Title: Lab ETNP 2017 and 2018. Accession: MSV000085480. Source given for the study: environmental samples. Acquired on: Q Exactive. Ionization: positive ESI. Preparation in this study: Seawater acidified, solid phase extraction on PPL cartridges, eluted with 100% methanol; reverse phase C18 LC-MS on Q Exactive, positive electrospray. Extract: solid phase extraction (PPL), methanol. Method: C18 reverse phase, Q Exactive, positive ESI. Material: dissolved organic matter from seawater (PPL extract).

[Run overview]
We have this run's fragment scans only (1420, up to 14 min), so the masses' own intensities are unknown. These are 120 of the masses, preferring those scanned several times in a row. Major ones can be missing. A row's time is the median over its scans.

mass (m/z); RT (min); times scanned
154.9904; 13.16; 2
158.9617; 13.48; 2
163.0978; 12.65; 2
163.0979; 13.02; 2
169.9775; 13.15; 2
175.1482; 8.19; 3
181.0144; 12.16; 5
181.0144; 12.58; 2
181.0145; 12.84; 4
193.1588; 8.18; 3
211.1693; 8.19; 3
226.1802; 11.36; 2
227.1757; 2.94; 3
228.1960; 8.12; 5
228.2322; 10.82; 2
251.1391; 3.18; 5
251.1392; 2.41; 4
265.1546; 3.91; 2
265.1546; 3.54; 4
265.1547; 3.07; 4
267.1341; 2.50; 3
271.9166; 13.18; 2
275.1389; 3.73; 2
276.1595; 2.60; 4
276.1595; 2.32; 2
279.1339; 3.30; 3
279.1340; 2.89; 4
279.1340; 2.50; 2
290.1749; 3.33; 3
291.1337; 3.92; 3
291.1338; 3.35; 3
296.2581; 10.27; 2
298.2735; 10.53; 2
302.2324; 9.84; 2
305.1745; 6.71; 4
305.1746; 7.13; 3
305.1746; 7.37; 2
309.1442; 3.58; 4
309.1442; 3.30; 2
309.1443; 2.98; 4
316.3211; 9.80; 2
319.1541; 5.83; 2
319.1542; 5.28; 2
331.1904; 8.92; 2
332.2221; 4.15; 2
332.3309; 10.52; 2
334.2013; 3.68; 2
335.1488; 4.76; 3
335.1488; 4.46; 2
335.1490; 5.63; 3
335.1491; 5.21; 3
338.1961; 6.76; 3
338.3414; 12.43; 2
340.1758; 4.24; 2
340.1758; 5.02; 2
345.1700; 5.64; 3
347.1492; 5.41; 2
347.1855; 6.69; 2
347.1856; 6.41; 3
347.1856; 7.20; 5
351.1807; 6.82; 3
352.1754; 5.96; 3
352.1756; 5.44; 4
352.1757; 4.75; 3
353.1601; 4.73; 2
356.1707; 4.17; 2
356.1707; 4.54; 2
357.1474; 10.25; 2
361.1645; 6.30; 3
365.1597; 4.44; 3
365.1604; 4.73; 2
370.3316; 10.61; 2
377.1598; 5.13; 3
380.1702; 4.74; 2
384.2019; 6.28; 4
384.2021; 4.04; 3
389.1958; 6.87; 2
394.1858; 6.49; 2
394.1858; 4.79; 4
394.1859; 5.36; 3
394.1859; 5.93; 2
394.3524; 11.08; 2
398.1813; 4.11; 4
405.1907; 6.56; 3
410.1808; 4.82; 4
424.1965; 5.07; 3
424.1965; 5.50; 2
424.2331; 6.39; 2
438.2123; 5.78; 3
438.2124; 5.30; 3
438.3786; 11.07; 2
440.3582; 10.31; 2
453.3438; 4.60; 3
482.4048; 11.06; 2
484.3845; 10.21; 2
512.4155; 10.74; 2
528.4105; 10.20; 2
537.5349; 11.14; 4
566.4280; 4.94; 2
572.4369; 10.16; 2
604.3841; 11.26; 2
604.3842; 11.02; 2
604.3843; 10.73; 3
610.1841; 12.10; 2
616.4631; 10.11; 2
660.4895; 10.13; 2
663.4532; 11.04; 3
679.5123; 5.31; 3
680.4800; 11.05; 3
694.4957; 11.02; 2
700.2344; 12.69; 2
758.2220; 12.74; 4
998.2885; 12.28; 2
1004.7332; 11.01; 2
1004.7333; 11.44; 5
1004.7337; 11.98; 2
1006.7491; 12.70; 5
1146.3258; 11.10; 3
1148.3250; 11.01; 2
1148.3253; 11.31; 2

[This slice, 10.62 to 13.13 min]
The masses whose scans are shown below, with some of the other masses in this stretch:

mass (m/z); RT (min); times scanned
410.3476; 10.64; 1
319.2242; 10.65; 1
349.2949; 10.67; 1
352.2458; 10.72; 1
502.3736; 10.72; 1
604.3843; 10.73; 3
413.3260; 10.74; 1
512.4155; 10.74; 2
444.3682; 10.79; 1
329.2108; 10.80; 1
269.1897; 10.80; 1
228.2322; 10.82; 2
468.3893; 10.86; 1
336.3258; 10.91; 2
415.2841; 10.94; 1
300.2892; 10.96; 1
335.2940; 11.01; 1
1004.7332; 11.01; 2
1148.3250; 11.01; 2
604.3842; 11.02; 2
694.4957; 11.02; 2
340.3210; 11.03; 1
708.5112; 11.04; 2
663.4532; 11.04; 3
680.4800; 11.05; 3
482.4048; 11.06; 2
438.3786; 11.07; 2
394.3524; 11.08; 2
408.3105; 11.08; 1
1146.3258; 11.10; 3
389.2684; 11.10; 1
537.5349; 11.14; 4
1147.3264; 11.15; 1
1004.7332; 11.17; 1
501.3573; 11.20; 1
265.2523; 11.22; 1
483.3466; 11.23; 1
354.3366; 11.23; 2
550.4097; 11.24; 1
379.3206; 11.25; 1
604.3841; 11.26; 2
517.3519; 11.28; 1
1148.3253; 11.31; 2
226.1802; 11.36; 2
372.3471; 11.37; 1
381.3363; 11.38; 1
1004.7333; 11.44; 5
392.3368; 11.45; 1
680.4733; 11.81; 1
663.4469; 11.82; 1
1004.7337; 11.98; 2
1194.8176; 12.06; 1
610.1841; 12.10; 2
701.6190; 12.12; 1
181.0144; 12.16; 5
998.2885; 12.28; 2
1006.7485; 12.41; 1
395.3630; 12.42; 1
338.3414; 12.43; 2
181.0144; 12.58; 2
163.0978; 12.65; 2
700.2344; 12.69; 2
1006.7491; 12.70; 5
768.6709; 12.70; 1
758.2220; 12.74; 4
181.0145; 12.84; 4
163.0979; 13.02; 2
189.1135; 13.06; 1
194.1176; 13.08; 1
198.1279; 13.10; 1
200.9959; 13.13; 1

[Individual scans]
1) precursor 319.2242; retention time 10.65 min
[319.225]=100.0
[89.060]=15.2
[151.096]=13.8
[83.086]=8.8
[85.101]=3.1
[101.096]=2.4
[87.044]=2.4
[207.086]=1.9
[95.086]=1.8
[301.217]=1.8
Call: Composition C18H32NaO3+; not identified further. This ion alone may not settle the call. Estimated probability 0.92.
Annotated peaks: 83.086 C6H11+ | 85.101 C6H13+ | 87.044 C4H7O2+ | 95.086 C7H11+ | 101.096 C6H13O+ | 319.225 C18H32NaO3+ precursor

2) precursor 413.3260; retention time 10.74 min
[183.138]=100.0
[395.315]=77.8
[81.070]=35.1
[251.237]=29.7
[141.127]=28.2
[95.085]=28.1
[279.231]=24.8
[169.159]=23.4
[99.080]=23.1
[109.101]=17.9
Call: Ion C24H45O5+, likely [M+H]+ of C24H44O5; structure open. Estimated probability 0.79.
Annotated peaks: 81.070 C6H9+ | 95.085 C7H11+ | 99.080 C6H11O+ | 109.101 C8H13+ | 141.127 C9H17O+ | 169.159 C11H21O+ | 183.138 C11H19O2+ | 251.237 C17H31O+ loss of C7H14O4 | 279.231 C18H31O2+ loss of C6H14O3 | 395.315 C24H43O4+ loss of H2O

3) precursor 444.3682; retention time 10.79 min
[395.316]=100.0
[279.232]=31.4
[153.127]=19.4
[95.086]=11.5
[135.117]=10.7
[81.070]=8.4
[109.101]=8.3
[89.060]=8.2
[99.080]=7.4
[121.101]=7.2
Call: Tentative composition C25H50NO5+. Estimated probability 0.55.
Annotated peaks: 81.070 C6H9+ | 95.086 C7H11+ | 99.080 C6H11O+ | 109.101 C8H13+ | 121.101 C9H13+ | 135.117 C10H15+ | 153.127 C10H17O+ | 395.316 C24H43O4+

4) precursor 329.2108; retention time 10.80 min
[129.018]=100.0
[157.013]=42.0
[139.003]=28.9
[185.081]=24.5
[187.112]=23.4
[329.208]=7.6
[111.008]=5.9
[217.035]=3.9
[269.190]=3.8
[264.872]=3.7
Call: Tentative composition C21H29O3+. This ion alone may not settle the call. Some main peaks are unassigned, so the spectrum may be mixed.

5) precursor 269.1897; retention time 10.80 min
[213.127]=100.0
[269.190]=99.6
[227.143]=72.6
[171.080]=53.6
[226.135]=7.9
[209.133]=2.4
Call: Composition C19H25O+; not identified further. Estimated probability 1.00.
Annotated peaks: 171.080 C12H11O+ loss of C7H14 | 213.127 C15H17O+ loss of C4H8 | 227.143 C16H19O+ loss of C3H6 | 269.190 C19H25O+ precursor

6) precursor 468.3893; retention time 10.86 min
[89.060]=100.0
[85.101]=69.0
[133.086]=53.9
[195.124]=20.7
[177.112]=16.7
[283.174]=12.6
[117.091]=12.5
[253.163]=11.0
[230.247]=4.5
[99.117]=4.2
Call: Ion C24H54NO7+, likely [M+NH4]+ of C24H50O7; structure open. Estimated probability 0.98. Class: Organooxygen compounds.
Annotated peaks: 85.101 C6H13+ | 99.117 C7H15+ | 117.091 C6H13O2+ | 195.124 C8H19O5+ | 230.247 C14H32NO+ | 283.174 C12H27O7+ loss of C12H27N
Candidates for C24H50O7 [M+NH4]+, with the chance of each: CCCCCCCCCCOCC(C)OCC(C)OCCOCCOCCOCCO (in silico) (0.15) | other (0.85)

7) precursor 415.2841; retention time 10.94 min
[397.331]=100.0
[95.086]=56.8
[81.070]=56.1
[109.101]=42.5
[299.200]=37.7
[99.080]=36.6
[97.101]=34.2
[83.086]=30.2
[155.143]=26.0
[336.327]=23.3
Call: Tentative composition C26H39O4+. Estimated probability 0.57.
Annotated peaks: 81.070 C6H9+ | 83.086 C6H11+ | 95.086 C7H11+ | 97.101 C7H13+ | 99.080 C6H11O+ | 109.101 C8H13+ | 155.143 C10H19O+ | 299.200 C20H27O2+ loss of C6H12O2

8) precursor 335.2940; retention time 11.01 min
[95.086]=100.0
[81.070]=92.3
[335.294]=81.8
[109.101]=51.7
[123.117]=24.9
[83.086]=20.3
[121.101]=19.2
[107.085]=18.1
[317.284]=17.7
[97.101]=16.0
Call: Composition C22H39O2+; not identified further. Estimated probability 1.00.
Annotated peaks: 81.070 C6H9+ | 83.086 C6H11+ | 95.086 C7H11+ | 97.101 C7H13+ | 107.085 C8H11+ | 109.101 C8H13+ | 121.101 C9H13+ | 123.117 C9H15+ | 317.284 C22H37O+ loss of H2O | 335.294 C22H39O2+ precursor

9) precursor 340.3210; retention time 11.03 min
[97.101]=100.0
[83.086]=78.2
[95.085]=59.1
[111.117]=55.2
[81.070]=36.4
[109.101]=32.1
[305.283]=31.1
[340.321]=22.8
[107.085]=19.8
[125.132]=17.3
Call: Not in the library, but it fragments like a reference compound (NCCCCCCCCCCCCCCCC(=O)C1CCCCC1) offset by +1.9793 = +O -CH2. That gives C21H41NO2 ([M+H]+). The link is tentative.
Annotated peaks: 81.070 C6H9+ | 83.086 C6H11+ | 95.085 C7H11+ | 97.101 C7H13+ | 107.085 C8H11+ | 109.101 C8H13+ | 111.117 C8H15+ | 125.132 C9H17+ | 305.283 C21H37O+ loss of H2O + NH3 | 340.321 C21H42NO2+ precursor

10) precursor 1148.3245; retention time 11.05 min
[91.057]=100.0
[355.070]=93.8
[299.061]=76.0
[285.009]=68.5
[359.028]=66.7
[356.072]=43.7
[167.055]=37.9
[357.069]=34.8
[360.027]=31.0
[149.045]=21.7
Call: Likely siloxane background ion. Estimated probability 0.95.

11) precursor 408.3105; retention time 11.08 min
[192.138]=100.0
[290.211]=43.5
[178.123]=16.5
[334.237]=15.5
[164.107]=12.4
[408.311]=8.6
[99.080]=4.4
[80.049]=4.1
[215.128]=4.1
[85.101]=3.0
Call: Tentative composition C24H42NO4+. Estimated probability 0.82.
Annotated peaks: 80.049 C5H6N+ | 99.080 C6H11O+ | 164.107 C10H14NO+ | 178.123 C11H16NO+ | 192.138 C12H18NO+ | 215.128 C11H19O4+ loss of C13H23N | 290.211 C18H28NO2+ loss of C6H14O2 | 334.237 C20H32NO3+ loss of C4H10O | 408.311 C24H42NO4+ precursor

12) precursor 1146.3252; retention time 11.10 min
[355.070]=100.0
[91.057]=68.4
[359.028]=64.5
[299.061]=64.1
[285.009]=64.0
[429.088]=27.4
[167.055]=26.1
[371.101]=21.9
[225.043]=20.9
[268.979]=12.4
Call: Likely siloxane background ion. Estimated probability 0.95.

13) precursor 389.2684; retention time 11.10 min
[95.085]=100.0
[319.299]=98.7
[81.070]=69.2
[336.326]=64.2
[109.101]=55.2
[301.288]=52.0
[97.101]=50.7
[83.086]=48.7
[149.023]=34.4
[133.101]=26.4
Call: Ion C24H37O4+, likely [M+H]+ of C24H36O4; structure open. Estimated probability 0.82.
Annotated peaks: 81.070 C6H9+ | 83.086 C6H11+ | 95.085 C7H11+ | 97.101 C7H13+ | 109.101 C8H13+ | 133.101 C10H13+ | 149.023 C8H5O3+ | 301.288 C22H37+ loss of C2O4

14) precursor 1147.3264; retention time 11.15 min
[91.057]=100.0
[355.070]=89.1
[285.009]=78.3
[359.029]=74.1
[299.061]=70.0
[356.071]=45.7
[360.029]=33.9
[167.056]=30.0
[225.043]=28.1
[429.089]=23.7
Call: Likely siloxane background ion. Estimated probability 0.95.

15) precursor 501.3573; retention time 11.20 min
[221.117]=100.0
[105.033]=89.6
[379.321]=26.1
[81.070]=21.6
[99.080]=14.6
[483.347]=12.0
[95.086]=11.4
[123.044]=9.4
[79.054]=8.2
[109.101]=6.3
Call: Composition C31H49O5+; not identified further. Estimated probability 1.00. Class: Fatty Acyls.
Annotated peaks: 79.054 C6H7+ | 81.070 C6H9+ | 95.086 C7H11+ | 99.080 C6H11O+ | 105.033 C7H5O+ | 109.101 C8H13+ | 123.044 C7H7O2+ | 221.117 C13H17O3+ | 379.321 C24H43O3+ loss of C7H6O2 | 483.347 C31H47O4+ loss of H2O

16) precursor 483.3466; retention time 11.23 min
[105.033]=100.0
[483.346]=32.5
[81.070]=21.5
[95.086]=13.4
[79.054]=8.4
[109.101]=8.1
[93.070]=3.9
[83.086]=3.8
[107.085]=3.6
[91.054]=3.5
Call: Composition C31H47O4+; not identified further. Estimated probability 0.98.
Annotated peaks: 79.054 C6H7+ | 81.070 C6H9+ | 95.086 C7H11+ | 105.033 C7H5O+ | 109.101 C8H13+ | 483.346 C31H47O4+ precursor

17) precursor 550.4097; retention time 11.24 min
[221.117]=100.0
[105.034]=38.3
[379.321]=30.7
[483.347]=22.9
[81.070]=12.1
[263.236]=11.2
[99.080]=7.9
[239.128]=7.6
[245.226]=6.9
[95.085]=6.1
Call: Tentative composition C32H56NO6+. Estimated probability 0.79.
Annotated peaks: 81.070 C6H9+ | 95.085 C7H11+ | 99.080 C6H11O+ | 105.034 C7H5O+ | 221.117 C13H17O3+ | 239.128 C13H19O4+ | 245.226 C18H29+ | 263.236 C18H31O+ | 379.321 C24H43O3+ loss of C8H13NO3 | 483.347 C31H47O4+

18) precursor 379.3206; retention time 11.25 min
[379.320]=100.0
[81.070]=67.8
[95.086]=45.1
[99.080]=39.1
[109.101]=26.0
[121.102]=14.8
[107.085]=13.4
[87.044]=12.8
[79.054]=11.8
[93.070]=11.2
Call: Composition C24H43O3+; not identified further. Estimated probability 0.99.
Annotated peaks: 79.054 C6H7+ | 81.070 C6H9+ | 87.044 C4H7O2+ | 93.070 C7H9+ | 95.086 C7H11+ | 99.080 C6H11O+ | 107.085 C8H11+ | 109.101 C8H13+ | 121.102 C9H13+ | 379.320 C24H43O3+ precursor

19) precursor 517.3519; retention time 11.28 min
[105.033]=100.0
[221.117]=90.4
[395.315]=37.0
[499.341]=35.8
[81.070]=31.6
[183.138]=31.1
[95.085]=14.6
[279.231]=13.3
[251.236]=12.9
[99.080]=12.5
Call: Tentative composition C31H49O6+. Estimated probability 0.85. Class: Benzene and substituted derivatives.
Annotated peaks: 81.070 C6H9+ | 95.085 C7H11+ | 99.080 C6H11O+ | 105.033 C7H5O+ | 183.138 C11H19O2+ | 221.117 C13H17O3+ | 251.236 C17H31O+ | 279.231 C18H31O2+ | 395.315 C24H43O4+ loss of C7H6O2 | 499.341 C31H47O5+ loss of H2O

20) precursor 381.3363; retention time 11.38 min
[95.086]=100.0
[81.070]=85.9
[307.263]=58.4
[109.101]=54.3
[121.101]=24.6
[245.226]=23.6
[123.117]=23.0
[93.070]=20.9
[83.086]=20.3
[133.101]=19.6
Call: [M+H]+ of C24H44O3; a weak lead is 2-butoxyethyl octadeca-9,12-dienoate, CCCCCC=CCC=CCCCCCCCC(=O)OCCOCCCC or something close to it. Estimated probability 0.50. Class: Fatty Acyls.
Annotated peaks: 81.070 C6H9+ | 83.086 C6H11+ | 93.070 C7H9+ | 95.086 C7H11+ | 109.101 C8H13+ | 121.101 C9H13+ | 123.117 C9H15+ | 133.101 C10H13+ | 307.263 C20H35O2+ loss of C4H10O
Candidates for C24H44O3 [M+H]+, with the chance of each: 2-butoxyethyl octadeca-9,12-dienoate, CCCCCC=CCC=CCCCCCCCC(=O)OCCOCCCC (0.13) | 6-hydroxyhexyl (9Z,12Z)-octadeca-9,12-dienoate, CCCCCC=CCC=CCCCCCCCC(=O)OCCCCCCO (0.04) | other (0.83)

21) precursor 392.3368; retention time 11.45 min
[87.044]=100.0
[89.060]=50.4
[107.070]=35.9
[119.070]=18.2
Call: Tentative composition C21H46NO5+. Estimated probability 0.61.
Annotated peaks: 87.044 C4H7O2+ | 107.070 C4H11O3+ | 119.070 C5H11O3+

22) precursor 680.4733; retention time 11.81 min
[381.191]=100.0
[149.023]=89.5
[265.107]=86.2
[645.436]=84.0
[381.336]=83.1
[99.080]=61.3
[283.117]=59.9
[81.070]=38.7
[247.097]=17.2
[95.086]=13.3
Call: Ion C38H66NO9+, likely [M+NH4]+ of C38H62O9; structure open. Estimated probability 0.98.
Annotated peaks: 81.070 C6H9+ | 95.086 C7H11+ | 99.080 C6H11O+ | 149.023 C8H5O3+ | 247.097 C14H15O4+ | 265.107 C14H17O5+ | 283.117 C14H19O6+ | 381.191 C20H29O7+ | 381.336 C24H45O3+ | 645.436 C38H61O8+ loss of H2O + NH3

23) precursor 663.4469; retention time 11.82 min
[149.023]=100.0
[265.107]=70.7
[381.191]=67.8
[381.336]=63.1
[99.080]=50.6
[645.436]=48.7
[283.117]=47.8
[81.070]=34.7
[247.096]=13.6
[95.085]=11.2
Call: Appears at about the same time as scan 22, and together they fit one molecule, C38H62O9, as [M+NH4]+ there and [M+H]+ here. The ion is then C38H63O9+.
Annotated peaks: 81.070 C6H9+ | 95.085 C7H11+ | 99.080 C6H11O+ | 149.023 C8H5O3+ | 247.096 C14H15O4+ | 265.107 C14H17O5+ | 283.117 C14H19O6+ | 381.191 C20H29O7+ | 381.336 C24H45O3+ | 645.436 C38H61O8+ loss of H2O

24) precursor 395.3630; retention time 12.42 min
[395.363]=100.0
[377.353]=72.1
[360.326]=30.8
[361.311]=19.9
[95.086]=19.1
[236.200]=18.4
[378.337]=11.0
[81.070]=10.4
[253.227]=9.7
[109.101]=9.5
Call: Composition C24H47N2O2+; not identified further. Estimated probability 0.99.
Annotated peaks: 81.070 C6H9+ | 95.086 C7H11+ | 109.101 C8H13+ | 236.200 C15H26NO+ loss of C9H21NO | 253.227 C15H29N2O+ loss of C9H18O | 360.326 C24H42NO+ loss of H2O + NH3 | 377.353 C24H45N2O+ loss of H2O | 378.337 C24H44NO2+ loss of NH3 | 395.363 C24H47N2O2+ precursor

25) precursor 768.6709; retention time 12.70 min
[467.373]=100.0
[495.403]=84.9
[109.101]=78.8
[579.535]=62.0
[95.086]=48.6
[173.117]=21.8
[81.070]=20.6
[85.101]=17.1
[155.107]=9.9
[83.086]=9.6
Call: Tentative composition C46H90NO7+.
Annotated peaks: 81.070 C6H9+ | 83.086 C6H11+ | 85.101 C6H13+ | 95.086 C7H11+ | 109.101 C8H13+ | 155.107 C9H15O2+ | 173.117 C9H17O3+ | 467.373 C28H51O5+ | 495.403 C30H55O5+ | 579.535 C37H71O4+ loss of C9H19NO3

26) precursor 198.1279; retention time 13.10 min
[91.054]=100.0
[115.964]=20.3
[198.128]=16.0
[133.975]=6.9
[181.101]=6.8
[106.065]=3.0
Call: Tentative composition C14H16N+. This spectrum alone may not be enough to confirm it. Estimated probability 0.82.
Annotated peaks: 91.054 C7H7+ loss of C7H9N | 181.101 C14H13+ loss of NH3 | 198.128 C14H16N+ precursor

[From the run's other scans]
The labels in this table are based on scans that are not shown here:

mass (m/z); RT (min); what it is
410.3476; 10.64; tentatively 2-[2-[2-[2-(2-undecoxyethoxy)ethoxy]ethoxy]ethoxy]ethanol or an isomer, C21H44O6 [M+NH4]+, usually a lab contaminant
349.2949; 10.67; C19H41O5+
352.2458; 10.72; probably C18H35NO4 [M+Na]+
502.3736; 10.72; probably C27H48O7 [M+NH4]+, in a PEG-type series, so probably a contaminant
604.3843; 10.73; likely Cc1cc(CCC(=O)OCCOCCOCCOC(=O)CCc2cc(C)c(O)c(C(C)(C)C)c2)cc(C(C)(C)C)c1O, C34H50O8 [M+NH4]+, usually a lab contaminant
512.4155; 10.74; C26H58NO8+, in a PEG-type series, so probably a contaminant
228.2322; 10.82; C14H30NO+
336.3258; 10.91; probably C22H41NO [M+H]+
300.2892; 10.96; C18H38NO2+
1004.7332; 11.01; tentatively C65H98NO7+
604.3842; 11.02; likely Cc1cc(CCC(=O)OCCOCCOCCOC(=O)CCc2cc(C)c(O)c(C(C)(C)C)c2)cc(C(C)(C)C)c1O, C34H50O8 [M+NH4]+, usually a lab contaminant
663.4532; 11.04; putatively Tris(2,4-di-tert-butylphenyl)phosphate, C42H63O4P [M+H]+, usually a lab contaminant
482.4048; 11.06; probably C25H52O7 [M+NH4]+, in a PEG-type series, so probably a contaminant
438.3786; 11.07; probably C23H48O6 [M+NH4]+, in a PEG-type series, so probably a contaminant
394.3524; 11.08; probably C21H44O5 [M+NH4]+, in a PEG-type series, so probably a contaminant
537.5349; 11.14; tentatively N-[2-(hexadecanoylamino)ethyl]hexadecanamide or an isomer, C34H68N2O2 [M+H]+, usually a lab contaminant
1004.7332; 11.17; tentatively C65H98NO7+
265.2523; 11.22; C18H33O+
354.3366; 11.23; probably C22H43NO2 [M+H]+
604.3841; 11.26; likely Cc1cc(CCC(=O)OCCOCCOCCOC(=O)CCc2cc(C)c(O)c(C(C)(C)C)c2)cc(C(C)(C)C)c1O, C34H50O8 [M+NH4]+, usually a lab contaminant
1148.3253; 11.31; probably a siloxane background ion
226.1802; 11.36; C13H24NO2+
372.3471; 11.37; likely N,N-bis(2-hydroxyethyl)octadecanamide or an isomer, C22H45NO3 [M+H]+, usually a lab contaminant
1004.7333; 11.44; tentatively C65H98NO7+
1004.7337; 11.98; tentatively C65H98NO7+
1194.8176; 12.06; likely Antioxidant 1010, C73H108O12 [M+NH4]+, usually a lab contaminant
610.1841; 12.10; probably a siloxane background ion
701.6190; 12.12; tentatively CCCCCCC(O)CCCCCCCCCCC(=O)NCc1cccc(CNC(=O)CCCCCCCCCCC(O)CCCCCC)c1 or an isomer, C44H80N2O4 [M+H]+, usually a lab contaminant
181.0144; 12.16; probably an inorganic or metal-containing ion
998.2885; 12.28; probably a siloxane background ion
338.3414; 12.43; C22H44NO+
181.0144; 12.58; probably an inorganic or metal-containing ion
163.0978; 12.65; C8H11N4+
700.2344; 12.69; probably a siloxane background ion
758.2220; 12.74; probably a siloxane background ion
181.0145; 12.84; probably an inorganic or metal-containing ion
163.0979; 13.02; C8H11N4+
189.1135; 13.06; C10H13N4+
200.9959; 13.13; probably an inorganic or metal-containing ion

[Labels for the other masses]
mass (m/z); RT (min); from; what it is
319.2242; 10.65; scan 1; probably C18H32NaO3+
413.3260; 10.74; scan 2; probably C24H44O5 [M+H]+
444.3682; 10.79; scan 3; tentatively C25H50NO5+
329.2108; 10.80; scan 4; tentatively C21H29O3+ (the spectrum may be mixed)
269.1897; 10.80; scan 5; C19H25O+
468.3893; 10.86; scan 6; probably C24H50O7 [M+NH4]+, in a PEG-type series, so probably a contaminant
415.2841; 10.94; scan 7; tentatively C26H39O4+
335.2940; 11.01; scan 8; C22H39O2+
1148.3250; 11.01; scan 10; probably a siloxane background ion
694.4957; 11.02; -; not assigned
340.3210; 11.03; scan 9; probably C21H41NO2 [M+H]+
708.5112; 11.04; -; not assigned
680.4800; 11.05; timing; probably [M+NH4]+ of the molecule that gives 663.4532 (putatively Tris(2,4-di-tert-butylphenyl)phosphate), usually a lab contaminant
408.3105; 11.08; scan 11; tentatively C24H42NO4+
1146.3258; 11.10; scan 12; probably a siloxane background ion
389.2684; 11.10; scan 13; probably C24H36O4 [M+H]+
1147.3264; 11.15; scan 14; probably a siloxane background ion
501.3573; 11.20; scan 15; C31H49O5+
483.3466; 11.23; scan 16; C31H47O4+
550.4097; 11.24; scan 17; tentatively C32H56NO6+
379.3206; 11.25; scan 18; C24H43O3+
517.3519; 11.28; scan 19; tentatively C31H49O6+
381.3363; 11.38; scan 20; tentatively 2-butoxyethyl octadeca-9,12-dienoate or an isomer, C24H44O3 [M+H]+
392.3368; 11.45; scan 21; tentatively C21H46NO5+
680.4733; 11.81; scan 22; probably C38H62O9 [M+NH4]+
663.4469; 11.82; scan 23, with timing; probably [M+H]+ of the molecule that gives 680.4733 (C38H62O9)
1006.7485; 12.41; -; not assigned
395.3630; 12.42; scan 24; C24H47N2O2+
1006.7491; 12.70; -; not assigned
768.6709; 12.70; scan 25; tentatively C46H90NO7+
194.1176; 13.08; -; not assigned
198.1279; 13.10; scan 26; tentatively C14H16N+

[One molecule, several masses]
- At 11.04 min, 2 masses probably come from one molecule, putatively Tris(2,4-di-tert-butylphenyl)phosphate (C42H63O4P), usually a lab contaminant: 663.4532 [M+H]+ and 680.4800 [M+NH4]+.
- At 11.81 min, 2 masses probably come from one molecule, C38H62O9: 680.4733 [M+NH4]+ and 663.4469 [M+H]+.